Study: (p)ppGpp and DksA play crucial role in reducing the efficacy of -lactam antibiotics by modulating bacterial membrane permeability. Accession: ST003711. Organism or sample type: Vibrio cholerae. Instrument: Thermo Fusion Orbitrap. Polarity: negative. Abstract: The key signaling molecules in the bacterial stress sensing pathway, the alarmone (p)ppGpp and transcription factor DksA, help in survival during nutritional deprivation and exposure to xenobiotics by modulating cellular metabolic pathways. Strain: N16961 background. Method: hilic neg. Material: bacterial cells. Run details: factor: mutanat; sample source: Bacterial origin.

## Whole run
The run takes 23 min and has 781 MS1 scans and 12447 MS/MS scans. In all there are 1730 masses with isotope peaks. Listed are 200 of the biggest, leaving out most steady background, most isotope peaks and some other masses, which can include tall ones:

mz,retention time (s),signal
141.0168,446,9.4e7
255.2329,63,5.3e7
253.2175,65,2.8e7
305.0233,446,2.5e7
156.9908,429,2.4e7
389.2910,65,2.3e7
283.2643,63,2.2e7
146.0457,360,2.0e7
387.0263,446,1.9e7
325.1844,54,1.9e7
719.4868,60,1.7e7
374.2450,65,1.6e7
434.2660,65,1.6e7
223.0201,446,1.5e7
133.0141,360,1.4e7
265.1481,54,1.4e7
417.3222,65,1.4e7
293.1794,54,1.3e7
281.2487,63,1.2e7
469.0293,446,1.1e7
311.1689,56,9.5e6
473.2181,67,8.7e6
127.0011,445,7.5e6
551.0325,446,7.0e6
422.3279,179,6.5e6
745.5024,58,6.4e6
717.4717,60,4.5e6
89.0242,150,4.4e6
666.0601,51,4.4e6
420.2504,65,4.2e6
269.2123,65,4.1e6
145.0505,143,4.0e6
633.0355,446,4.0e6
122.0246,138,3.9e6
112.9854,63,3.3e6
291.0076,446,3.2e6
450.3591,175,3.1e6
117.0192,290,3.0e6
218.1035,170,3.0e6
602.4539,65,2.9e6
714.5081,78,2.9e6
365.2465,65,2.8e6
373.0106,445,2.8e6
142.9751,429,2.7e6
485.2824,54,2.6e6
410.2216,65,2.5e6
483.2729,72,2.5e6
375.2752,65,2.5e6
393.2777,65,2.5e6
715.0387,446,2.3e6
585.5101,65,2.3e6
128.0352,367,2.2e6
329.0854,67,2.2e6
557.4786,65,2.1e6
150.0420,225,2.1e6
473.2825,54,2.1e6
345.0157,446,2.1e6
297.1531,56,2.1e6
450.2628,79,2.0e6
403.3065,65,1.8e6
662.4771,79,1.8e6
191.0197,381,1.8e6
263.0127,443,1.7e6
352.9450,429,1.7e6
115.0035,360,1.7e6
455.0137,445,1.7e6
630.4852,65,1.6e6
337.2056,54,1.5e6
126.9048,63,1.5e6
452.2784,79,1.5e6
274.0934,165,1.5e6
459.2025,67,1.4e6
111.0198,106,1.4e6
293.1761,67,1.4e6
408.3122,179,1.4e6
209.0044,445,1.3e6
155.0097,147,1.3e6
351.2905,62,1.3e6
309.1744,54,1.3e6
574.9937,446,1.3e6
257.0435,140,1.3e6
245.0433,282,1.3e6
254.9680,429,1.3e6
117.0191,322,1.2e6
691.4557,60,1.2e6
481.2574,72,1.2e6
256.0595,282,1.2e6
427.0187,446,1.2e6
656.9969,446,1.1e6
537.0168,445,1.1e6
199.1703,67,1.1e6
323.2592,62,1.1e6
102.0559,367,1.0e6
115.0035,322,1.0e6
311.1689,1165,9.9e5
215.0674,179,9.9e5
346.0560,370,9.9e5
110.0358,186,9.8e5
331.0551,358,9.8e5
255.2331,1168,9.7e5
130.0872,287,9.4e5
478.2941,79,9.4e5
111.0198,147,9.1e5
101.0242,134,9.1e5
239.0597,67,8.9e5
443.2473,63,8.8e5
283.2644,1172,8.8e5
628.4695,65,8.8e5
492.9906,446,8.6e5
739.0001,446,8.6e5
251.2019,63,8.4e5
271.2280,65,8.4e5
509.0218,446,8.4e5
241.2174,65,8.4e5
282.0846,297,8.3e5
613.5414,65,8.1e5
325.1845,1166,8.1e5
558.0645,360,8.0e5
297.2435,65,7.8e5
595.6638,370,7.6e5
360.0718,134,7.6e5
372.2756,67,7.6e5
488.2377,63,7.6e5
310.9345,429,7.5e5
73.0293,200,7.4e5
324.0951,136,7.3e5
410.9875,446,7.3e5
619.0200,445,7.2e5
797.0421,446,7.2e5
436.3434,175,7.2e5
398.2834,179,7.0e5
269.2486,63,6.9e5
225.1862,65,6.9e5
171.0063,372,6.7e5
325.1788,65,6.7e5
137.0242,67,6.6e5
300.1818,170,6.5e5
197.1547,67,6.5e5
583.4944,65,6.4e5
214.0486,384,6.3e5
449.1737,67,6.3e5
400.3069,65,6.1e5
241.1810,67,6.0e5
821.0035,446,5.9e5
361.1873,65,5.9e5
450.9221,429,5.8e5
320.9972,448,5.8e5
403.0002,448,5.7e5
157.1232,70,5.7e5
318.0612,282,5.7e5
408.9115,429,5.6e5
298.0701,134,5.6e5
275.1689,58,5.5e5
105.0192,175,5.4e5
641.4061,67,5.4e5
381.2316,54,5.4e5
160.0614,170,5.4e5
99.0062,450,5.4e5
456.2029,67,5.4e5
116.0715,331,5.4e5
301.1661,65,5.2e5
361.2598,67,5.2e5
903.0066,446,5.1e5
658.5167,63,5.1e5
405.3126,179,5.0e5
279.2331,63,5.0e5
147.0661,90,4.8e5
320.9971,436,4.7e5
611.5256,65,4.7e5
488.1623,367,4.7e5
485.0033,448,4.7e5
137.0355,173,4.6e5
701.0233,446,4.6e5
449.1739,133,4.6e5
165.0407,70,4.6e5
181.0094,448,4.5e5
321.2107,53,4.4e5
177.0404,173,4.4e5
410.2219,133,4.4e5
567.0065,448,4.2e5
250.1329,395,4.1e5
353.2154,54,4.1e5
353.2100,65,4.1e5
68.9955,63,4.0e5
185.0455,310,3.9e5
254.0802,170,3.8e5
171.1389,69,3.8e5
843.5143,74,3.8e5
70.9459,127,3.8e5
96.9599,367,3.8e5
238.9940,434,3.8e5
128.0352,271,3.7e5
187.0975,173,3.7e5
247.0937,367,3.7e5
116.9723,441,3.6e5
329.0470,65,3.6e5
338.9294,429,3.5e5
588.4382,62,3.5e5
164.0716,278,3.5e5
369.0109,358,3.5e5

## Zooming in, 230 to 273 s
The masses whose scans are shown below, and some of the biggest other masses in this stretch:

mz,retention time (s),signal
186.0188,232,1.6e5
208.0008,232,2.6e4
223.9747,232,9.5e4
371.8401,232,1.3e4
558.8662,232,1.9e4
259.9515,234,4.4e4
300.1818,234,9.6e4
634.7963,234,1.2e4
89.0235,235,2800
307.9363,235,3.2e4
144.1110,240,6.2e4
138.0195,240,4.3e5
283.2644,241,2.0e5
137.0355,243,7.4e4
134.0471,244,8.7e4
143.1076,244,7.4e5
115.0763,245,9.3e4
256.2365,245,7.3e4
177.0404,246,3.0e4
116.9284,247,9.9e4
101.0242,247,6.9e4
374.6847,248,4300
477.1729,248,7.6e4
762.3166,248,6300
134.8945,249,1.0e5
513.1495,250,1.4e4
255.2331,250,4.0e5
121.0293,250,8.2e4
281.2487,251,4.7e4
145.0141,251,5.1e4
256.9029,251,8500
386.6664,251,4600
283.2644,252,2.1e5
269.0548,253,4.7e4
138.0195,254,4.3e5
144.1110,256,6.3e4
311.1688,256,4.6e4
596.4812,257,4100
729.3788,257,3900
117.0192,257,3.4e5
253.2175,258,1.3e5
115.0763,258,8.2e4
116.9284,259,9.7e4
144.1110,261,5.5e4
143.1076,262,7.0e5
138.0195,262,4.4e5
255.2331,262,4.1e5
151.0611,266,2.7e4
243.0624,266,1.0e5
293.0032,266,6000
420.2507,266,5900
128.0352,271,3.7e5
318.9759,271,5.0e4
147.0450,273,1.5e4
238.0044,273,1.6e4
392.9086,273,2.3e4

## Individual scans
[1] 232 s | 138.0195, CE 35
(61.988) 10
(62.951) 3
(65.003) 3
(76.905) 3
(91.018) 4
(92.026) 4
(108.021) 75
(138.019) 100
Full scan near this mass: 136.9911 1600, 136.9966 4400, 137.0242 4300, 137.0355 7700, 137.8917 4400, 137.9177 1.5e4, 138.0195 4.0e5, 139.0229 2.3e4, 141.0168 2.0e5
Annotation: Composition C6H4NO3-; not identified further.

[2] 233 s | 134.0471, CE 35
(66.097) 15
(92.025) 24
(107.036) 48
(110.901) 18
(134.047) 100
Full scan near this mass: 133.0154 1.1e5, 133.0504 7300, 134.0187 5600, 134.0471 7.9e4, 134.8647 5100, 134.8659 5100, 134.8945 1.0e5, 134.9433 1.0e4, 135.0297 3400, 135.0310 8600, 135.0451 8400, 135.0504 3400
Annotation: C5H4N5-; most likely C5H5N5 as [M-H]-. No structure assigned.
Annotated peaks:
  134.047 C5H4N5- precursor
  107.036 C4H3N4- (loss of HCN)
  92.025 C4H2N3- (loss of CH2N2)
Structure candidates for C5H5N5 [M-H]-, most likely first:
  Adenine, Nc1nc[nH]c2ncnc1-2 (0.48)
  something else (0.52)

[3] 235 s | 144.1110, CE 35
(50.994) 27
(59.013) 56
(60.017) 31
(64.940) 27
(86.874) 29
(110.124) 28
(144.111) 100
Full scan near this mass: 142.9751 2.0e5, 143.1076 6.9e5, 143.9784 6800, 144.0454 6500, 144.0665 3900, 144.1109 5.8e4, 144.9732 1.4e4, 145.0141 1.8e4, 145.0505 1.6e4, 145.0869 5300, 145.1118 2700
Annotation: Composition C8H15O2-; not identified further. What was isolated is the M+1 isotope of that ion.

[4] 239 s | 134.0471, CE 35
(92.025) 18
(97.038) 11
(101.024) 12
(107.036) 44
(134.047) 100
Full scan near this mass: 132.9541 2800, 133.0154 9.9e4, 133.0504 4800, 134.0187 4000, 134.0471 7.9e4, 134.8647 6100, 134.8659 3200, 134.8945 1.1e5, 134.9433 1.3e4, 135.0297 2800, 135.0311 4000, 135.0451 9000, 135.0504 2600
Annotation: [M-H]- of C5H5N5; a weak lead is Adenine, Nc1nc[nH]c2ncnc1-2 or something close to it.
Annotated peaks:
  134.047 C5H4N5- precursor
  107.036 C4H3N4- (loss of HCN)
  92.025 C4H2N3- (loss of CH2N2)
Structure candidates for C5H5N5 [M-H]-, most likely first:
  Adenine, Nc1nc[nH]c2ncnc1-2 (0.34)
  something else (0.66)

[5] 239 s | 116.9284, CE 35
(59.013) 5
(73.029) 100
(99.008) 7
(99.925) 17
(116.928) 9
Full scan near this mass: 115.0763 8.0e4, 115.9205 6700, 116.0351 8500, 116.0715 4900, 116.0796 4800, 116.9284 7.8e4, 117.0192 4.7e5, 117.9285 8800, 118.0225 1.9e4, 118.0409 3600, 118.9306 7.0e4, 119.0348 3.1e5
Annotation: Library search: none. Formula: undetermined. The spectrum may be mixed.

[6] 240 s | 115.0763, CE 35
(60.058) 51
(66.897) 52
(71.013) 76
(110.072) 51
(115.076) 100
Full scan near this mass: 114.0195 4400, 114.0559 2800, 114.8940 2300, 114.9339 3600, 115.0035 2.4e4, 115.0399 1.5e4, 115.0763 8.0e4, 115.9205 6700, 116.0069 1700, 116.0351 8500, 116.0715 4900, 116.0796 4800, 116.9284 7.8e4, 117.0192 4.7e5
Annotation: C6H11O2-; most likely C6H12O2 as [M-H]-. No structure assigned. A better scan would help confirm this.
Annotated peaks:
  115.076 C6H11O2- precursor
  71.013 C3H3O2- (loss of C3H8)

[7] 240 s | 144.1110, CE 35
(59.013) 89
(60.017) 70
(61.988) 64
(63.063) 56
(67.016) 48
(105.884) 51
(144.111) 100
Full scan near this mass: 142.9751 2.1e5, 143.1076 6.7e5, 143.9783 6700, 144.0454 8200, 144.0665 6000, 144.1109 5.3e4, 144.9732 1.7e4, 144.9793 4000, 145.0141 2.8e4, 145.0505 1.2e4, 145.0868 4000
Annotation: Composition C8H15O2-; not identified further. What was isolated is the M+1 isotope of that ion.

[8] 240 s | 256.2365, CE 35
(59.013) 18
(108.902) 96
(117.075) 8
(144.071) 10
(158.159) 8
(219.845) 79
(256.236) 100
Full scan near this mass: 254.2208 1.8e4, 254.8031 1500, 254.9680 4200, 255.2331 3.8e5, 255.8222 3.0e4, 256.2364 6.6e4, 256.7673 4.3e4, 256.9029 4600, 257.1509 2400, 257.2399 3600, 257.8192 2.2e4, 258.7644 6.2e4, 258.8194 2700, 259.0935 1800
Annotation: Composition C16H31O2-; not identified further. What was isolated is the M+1 isotope of that ion. The spectrum may be mixed.

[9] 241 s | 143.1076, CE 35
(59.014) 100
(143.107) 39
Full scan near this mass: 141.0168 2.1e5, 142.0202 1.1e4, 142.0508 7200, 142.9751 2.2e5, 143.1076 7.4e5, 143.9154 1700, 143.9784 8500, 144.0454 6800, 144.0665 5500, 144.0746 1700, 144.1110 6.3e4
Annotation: C8H15O2-; most likely C8H16O2 as [M-H]-. No structure assigned. A better scan would help confirm this.
Annotated peaks:
  143.107 C8H15O2- precursor
  59.014 C2H3O2- (loss of C6H12)
Structure candidates for C8H16O2 [M-H]-, most likely first:
  Hexyl acetate, CCCCCCOC(C)=O (0.22)
  something else (0.78)

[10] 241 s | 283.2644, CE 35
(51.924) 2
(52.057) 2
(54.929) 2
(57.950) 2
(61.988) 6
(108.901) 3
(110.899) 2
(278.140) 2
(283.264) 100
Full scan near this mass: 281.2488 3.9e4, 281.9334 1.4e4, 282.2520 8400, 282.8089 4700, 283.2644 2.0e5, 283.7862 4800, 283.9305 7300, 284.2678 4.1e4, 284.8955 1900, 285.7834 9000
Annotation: Tentative composition C18H35O2-.

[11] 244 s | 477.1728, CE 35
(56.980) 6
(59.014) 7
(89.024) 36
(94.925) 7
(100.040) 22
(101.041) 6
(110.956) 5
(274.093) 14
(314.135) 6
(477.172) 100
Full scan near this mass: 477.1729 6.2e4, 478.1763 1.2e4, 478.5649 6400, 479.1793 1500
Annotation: [M-H]- of C19H30N2O12; a weak lead is (NAG)(anNAM)-None, CC(=O)NC1C(OC2C3COC(O3)C(NC(C)=O)C2OC(C)C(=O)O)OC(CO)C(O)C1O or something close to it.
Annotated peaks:
  477.172 C19H29N2O12- precursor
  314.135 C15H22O7-•
  274.093 C11H16NO7-
  100.040 C4H6NO2-
  89.024 C3H5O3-
  59.014 C2H3O2-
Structure candidates, most likely first:
  (NAG)(anNAM)-None, CC(=O)NC1C(OC2C3COC(O3)C(NC(C)=O)C2OC(C)C(=O)O)OC(CO)C(O)C1O as [M-H]- (0.22)
  (NAG)(NAM)-None, CC(=O)NC1C(OC2C(CO)OC(O)C(NC(C)=O)C2OC(C)C(=O)O)OC(CO)C(O)C1O as [M-H-H2O]- (0.06)
  something else (0.72)

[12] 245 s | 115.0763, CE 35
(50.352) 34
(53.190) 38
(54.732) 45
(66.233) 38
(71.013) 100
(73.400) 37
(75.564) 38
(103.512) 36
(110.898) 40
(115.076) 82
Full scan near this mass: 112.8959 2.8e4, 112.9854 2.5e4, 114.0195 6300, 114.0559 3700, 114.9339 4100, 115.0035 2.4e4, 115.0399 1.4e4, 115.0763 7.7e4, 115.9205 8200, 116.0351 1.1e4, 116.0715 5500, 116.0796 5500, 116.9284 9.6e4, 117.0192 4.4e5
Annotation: Composition C6H11O2-; not identified further. A better scan would help confirm this. Some main peaks are unassigned, so the spectrum may be mixed.

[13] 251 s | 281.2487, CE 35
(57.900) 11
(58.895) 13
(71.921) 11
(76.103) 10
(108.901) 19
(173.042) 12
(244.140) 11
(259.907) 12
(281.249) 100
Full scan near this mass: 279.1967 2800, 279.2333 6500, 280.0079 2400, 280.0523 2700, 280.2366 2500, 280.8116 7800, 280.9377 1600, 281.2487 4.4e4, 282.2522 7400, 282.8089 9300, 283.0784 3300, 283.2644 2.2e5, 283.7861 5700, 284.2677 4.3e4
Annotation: Tentative composition C18H33O2-.

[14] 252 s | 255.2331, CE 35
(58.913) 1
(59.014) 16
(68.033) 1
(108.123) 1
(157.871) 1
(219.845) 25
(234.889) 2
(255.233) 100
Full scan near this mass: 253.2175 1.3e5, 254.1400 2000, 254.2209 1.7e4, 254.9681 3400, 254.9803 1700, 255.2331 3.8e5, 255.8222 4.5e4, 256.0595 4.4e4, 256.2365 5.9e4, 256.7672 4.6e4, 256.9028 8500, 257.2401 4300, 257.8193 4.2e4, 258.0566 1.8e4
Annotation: Tentative composition C16H31O2-.

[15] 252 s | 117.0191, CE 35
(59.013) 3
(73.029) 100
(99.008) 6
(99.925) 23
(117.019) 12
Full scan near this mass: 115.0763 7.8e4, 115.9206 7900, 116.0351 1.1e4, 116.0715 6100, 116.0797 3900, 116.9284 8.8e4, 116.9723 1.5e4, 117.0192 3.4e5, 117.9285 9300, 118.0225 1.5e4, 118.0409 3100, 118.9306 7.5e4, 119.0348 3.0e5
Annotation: [M-H]- of C4H6O4, probably Succinic acid, O=C(O)CCC(=O)O.
Annotated peaks:
  117.019 C4H5O4- precursor
  99.008 C4H3O3- (loss of H2O)
  73.029 C3H5O2- (loss of CO2)
Structure candidates for C4H6O4 [M-H]-, most likely first:
  Succinic acid, O=C(O)CCC(=O)O (0.75)
  something else (0.25)

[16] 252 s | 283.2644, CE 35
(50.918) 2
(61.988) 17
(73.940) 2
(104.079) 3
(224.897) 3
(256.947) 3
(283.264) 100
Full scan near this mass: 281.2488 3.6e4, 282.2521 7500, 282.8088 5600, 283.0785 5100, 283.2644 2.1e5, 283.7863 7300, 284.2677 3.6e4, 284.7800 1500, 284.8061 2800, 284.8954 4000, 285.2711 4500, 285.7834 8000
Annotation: Tentative composition C18H35O2-.

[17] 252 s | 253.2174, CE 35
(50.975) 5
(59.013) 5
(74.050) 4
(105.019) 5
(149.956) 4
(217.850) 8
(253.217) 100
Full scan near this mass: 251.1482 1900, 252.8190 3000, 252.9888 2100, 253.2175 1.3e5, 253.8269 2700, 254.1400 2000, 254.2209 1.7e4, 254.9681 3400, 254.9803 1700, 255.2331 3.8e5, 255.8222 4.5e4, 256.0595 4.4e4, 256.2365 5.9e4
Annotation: Tentative composition C16H29O2-.

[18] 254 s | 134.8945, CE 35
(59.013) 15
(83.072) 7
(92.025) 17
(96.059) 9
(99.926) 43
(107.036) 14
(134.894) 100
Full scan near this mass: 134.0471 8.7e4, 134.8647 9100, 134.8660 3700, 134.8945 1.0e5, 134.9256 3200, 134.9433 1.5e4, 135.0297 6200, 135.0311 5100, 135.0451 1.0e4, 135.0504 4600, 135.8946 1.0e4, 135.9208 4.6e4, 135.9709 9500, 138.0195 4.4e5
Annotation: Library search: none. Formula: undetermined.

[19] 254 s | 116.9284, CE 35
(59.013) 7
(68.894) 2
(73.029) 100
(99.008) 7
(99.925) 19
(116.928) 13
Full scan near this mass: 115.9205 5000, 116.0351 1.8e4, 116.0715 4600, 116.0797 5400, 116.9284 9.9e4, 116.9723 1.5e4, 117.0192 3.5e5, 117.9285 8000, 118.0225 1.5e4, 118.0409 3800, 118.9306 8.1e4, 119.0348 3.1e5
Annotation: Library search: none. Formula: undetermined. The spectrum may be mixed.

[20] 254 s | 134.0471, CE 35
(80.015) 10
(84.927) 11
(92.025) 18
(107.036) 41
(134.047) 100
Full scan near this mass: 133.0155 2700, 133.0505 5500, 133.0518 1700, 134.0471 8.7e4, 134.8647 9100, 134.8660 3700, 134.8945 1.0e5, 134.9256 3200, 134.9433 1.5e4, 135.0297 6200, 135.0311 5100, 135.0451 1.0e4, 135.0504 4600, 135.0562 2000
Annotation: Tentatively Adenine, Nc1nc[nH]c2ncnc1-2 (C5H5N5, [M-H]-).
Annotated peaks:
  134.047 C5H4N5- precursor
  107.036 C4H3N4- (loss of HCN)
  92.025 C4H2N3- (loss of CH2N2)
Structure candidates for C5H5N5 [M-H]-, most likely first:
  Adenine, Nc1nc[nH]c2ncnc1-2 (0.60)
  something else (0.40)

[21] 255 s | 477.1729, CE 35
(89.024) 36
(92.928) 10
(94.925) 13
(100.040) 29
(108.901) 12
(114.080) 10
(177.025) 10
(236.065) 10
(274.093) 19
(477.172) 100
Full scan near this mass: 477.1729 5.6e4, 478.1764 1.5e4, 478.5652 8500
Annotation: Tentatively (NAG)(anNAM)-None, CC(=O)NC1C(OC2C3COC(O3)C(NC(C)=O)C2OC(C)C(=O)O)OC(CO)C(O)C1O (C19H30N2O12, [M-H]-).
Annotated peaks:
  477.172 C19H29N2O12- precursor
  274.093 C11H16NO7-
  100.040 C4H6NO2-
  89.024 C3H5O3-
Structure candidates for C19H30N2O12 [M-H]-, most likely first:
  (NAG)(anNAM)-None, CC(=O)NC1C(OC2C3COC(O3)C(NC(C)=O)C2OC(C)C(=O)O)OC(CO)C(O)C1O (0.57)
  something else (0.43)

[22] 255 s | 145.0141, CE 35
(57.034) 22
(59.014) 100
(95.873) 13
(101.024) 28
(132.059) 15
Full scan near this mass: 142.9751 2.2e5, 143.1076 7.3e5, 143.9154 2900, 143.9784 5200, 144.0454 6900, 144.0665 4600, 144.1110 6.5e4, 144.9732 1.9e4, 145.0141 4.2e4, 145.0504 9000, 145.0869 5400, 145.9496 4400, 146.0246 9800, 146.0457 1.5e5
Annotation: Composition C5H5O5-; not identified further.
Annotated peaks:
  101.024 C4H5O3- (loss of CO2)
  59.014 C2H3O2- (loss of C3H2O3)
  57.034 C3H5O- (loss of C2O4)

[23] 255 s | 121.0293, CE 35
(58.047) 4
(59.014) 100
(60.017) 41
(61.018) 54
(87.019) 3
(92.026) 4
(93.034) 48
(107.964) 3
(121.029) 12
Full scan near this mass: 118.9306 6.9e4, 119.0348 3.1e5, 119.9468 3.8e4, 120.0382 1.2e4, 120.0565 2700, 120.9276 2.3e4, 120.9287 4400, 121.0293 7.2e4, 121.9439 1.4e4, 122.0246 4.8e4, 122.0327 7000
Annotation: C7H5O2-; most likely C7H6O2 as [M-H]-. No structure assigned.

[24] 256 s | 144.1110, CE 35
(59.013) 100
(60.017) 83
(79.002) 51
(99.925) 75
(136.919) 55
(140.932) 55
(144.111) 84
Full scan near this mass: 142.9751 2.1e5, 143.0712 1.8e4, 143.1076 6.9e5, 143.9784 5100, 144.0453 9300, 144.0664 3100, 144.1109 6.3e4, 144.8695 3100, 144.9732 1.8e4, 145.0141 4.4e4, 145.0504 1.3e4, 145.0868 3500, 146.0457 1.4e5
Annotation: Tentative composition C8H15O2-. What was isolated is the M+1 isotope of that ion.

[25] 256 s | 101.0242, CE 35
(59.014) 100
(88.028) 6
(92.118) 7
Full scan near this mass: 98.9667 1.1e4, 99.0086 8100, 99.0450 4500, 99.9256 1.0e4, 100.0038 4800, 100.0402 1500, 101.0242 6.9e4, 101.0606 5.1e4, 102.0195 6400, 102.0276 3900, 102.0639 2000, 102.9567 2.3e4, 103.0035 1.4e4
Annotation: Tentative composition C4H5O3-.
Annotated peaks:
  59.014 C2H3O2- (loss of C2H2O)

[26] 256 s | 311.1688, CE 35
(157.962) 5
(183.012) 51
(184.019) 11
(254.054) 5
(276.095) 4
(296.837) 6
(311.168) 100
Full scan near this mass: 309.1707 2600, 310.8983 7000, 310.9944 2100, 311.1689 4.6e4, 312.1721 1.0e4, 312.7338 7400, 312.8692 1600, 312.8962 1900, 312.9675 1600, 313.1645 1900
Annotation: Tentative composition C17H27O3S-.
Annotated peaks:
  311.168 C17H27O3S- precursor
  184.019 C8H8O3S-•
  183.012 C8H7O3S- (loss of C9H20)
Structure candidates for C17H28O3S [M-H]-, most likely first:
  4-undecylbenzenesulfonic acid, CCCCCCCCCCCc1ccc(S(=O)(=O)O)cc1 (0.19)
  4-undecan-3-ylbenzenesulfonic acid, CCCCCCCCC(CC)c1ccc(S(=O)(=O)O)cc1 (0.05)
  something else (0.76)

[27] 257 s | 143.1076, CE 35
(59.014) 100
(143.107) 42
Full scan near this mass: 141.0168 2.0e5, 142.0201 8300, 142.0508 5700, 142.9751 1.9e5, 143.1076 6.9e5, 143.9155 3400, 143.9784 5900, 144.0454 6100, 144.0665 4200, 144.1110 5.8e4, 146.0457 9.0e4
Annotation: C8H15O2-; most likely C8H16O2 as [M-H]-. No structure assigned.
Annotated peaks:
  143.107 C8H15O2- precursor
  59.014 C2H3O2- (loss of C6H12)
Structure candidates for C8H16O2 [M-H]-, most likely first:
  Hexyl acetate, CCCCCCOC(C)=O (0.25)
  something else (0.75)

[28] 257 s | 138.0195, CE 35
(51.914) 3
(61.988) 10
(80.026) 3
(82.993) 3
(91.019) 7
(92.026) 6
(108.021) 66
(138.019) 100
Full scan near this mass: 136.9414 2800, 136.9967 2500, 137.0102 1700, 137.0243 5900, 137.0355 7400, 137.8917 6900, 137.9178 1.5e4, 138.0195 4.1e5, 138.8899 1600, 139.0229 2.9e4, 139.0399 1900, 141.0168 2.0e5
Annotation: Composition C6H4NO3-; not identified further.

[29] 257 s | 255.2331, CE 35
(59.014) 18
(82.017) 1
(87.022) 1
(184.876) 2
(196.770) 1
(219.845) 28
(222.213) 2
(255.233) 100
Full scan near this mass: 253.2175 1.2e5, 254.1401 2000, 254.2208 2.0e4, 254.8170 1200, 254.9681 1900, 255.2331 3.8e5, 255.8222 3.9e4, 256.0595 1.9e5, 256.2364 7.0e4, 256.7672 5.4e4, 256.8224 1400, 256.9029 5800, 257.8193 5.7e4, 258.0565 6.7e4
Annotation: C16H31O2-; most likely C16H32O2 as [M-H]-. No structure assigned.

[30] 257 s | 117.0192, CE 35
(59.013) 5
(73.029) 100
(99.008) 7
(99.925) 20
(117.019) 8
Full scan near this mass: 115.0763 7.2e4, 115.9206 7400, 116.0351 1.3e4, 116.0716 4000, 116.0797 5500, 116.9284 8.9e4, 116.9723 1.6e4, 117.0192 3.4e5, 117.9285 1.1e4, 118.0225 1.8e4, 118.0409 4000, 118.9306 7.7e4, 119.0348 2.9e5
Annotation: [M-H]- of C4H6O4, probably Succinic acid, O=C(O)CCC(=O)O.
Annotated peaks:
  117.019 C4H5O4- precursor
  99.008 C4H3O3- (loss of H2O)
  73.029 C3H5O2- (loss of CO2)
  59.013 C2H3O2- acetate or sugar cross-ring ion
Structure candidates for C4H6O4 [M-H]-, most likely first:
  Succinic acid, O=C(O)CCC(=O)O (0.75)
  something else (0.25)

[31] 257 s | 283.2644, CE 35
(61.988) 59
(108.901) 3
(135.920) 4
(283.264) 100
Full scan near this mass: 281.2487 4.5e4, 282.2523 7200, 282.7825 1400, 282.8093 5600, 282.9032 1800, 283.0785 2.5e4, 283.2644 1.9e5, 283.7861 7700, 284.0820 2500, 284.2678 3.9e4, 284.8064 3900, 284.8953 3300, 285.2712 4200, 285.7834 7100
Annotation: Tentative composition C18H35O2-.

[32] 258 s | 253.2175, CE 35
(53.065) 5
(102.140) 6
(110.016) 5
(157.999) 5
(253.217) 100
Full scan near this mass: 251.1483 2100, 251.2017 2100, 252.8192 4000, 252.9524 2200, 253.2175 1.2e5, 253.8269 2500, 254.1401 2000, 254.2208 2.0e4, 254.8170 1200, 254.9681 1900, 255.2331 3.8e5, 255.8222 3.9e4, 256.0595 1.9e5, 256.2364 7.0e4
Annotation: Tentative composition C16H29O2-. A better scan would help confirm this.

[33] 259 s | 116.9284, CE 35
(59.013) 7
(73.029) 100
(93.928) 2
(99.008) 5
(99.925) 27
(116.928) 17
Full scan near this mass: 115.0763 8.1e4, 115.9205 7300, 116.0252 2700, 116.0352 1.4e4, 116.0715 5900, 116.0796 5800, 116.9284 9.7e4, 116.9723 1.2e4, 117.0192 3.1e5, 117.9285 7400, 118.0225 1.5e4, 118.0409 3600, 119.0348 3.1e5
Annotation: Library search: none. Formula: undetermined. The spectrum may be mixed.

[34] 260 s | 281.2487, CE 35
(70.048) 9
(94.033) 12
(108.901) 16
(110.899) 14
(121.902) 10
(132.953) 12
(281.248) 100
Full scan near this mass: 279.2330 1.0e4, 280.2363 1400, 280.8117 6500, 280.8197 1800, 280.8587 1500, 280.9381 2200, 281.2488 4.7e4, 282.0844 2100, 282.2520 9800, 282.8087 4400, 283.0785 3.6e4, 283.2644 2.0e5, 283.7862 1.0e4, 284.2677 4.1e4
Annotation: Tentative composition C18H33O2-.

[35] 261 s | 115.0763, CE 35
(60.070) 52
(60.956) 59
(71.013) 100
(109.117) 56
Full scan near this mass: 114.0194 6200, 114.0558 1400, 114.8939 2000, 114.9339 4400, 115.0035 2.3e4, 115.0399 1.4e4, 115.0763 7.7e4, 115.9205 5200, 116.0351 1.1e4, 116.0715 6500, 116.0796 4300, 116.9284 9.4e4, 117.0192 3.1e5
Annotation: Composition C6H11O2-; not identified further. A better scan would help confirm this. Some main peaks are unassigned, so the spectrum may be mixed.

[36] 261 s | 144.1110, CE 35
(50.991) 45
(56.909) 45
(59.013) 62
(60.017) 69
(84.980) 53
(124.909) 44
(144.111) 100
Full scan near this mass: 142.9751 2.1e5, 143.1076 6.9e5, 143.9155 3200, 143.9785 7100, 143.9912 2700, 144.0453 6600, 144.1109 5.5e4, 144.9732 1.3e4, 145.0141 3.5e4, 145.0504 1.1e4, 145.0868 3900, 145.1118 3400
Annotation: Tentative composition C8H15O2-. What was isolated is the M+1 isotope of that ion.

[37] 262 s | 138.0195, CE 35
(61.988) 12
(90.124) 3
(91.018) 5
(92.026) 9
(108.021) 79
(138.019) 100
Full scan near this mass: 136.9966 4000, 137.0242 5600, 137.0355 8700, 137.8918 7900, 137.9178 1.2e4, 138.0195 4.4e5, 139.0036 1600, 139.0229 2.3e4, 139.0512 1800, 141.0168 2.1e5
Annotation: Composition C6H4NO3-; not identified further.

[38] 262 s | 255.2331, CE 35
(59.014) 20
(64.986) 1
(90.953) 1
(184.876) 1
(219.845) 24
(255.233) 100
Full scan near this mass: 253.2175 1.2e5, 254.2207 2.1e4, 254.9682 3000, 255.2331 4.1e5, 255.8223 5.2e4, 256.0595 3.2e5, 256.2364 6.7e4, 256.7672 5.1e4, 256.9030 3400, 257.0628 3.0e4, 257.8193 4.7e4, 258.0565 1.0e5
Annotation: C16H31O2-; most likely C16H32O2 as [M-H]-. No structure assigned.

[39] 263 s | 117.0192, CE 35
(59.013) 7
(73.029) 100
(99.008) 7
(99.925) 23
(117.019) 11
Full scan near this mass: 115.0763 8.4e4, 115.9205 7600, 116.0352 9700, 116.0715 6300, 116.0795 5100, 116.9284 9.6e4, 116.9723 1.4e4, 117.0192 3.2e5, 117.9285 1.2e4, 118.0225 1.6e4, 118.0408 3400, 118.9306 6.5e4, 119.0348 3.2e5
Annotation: Tentatively Succinic acid, O=C(O)CCC(=O)O (C4H6O4, [M-H]-).
Annotated peaks:
  117.019 C4H5O4- precursor
  99.008 C4H3O3- (loss of H2O)
  73.029 C3H5O2- (loss of CO2)
  59.013 C2H3O2- (loss of C2H2O2)
Structure candidates for C4H6O4 [M-H]-, most likely first:
  Succinic acid, O=C(O)CCC(=O)O (0.63)
  something else (0.37)

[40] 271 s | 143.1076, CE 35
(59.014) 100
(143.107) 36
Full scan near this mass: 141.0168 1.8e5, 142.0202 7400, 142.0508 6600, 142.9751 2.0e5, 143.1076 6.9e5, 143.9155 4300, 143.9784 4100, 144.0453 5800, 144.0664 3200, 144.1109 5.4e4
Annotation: C8H15O2-; most likely C8H16O2 as [M-H]-. No structure assigned.
Annotated peaks:
  143.107 C8H15O2- precursor
  59.014 C2H3O2- (loss of C6H12)
Structure candidates for C8H16O2 [M-H]-, most likely first:
  Hexyl acetate, CCCCCCOC(C)=O (0.25)
  something else (0.75)

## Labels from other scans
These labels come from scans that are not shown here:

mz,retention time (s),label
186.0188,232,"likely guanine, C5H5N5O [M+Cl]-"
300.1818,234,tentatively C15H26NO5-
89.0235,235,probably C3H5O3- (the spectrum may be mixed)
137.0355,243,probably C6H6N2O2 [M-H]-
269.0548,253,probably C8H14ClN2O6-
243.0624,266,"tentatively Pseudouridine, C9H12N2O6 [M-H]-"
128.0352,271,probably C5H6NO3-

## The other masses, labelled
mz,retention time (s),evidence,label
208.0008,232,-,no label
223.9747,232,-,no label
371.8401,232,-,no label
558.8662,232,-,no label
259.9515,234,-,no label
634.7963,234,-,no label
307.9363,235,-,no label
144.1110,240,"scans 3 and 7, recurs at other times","perhaps an isotope peak of C8H15O2- (perhaps background, or a peak's tail)"
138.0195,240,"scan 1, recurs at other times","probably C6H4NO3- (perhaps background, or a peak's tail)"
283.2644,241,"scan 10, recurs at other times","tentatively C18H35O2- (perhaps background, or a peak's tail)"
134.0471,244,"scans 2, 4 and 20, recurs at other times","tentatively Adenine or an isomer, C5H5N5 [M-H]- (perhaps background, or a peak's tail)"
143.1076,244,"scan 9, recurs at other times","probably C8H16O2 [M-H]- (perhaps background, or a peak's tail)"
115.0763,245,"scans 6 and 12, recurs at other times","probably C6H12O2 [M-H]- (perhaps background, or a peak's tail)"
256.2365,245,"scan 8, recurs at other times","perhaps an isotope peak of C16H31O2- (perhaps background, or a peak's tail)"
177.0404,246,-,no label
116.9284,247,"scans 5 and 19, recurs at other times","no label (perhaps background, or a peak's tail)"
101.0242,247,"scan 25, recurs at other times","tentatively C4H5O3- (perhaps background, or a peak's tail)"
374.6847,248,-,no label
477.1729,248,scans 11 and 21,"tentatively (NAG)(anNAM)-None or an isomer, C19H30N2O12 [M-H]-"
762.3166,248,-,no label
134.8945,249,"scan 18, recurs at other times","no label (perhaps background, or a peak's tail)"
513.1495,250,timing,probably [M+Cl]- of the molecule that gives 477.1729 (tentatively (NAG)(anNAM)-None or an isomer)
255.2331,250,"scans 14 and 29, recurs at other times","probably C16H32O2 [M-H]- (perhaps background, or a peak's tail)"
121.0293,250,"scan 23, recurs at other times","probably C7H6O2 [M-H]- (perhaps background, or a peak's tail)"
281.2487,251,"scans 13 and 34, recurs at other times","tentatively C18H33O2- (perhaps background, or a peak's tail)"
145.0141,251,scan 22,C5H5O5-
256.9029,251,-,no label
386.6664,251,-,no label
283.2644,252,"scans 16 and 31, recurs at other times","tentatively C18H35O2- (perhaps background, or a peak's tail)"
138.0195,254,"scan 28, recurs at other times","probably C6H4NO3- (perhaps background, or a peak's tail)"
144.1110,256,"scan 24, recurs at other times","perhaps an isotope peak of C8H15O2- (perhaps background, or a peak's tail)"
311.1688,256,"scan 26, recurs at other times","tentatively C17H27O3S- (perhaps background, or a peak's tail)"
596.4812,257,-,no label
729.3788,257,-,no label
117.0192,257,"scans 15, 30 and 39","likely Succinic acid, C4H6O4 [M-H]-"
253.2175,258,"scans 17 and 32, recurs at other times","tentatively C16H29O2- (perhaps background, or a peak's tail)"
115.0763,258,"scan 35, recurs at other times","probably C6H11O2- (the spectrum may be mixed) (perhaps background, or a peak's tail)"
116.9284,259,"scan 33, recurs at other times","no label (perhaps background, or a peak's tail)"
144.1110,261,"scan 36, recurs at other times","perhaps an isotope peak of C8H15O2- (perhaps background, or a peak's tail)"
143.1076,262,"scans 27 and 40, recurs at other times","probably C8H16O2 [M-H]- (perhaps background, or a peak's tail)"
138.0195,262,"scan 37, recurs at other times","probably C6H4NO3- (perhaps background, or a peak's tail)"
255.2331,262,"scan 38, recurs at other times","probably C16H32O2 [M-H]- (perhaps background, or a peak's tail)"
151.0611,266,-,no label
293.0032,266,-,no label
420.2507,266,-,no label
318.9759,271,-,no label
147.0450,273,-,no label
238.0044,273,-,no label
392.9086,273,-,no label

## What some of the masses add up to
- At 248 s, 2 masses probably come from one molecule, tentatively (NAG)(anNAM)-None or an isomer (C19H30N2O12): 477.1729 [M-H]- and 513.1495 [M+Cl]-.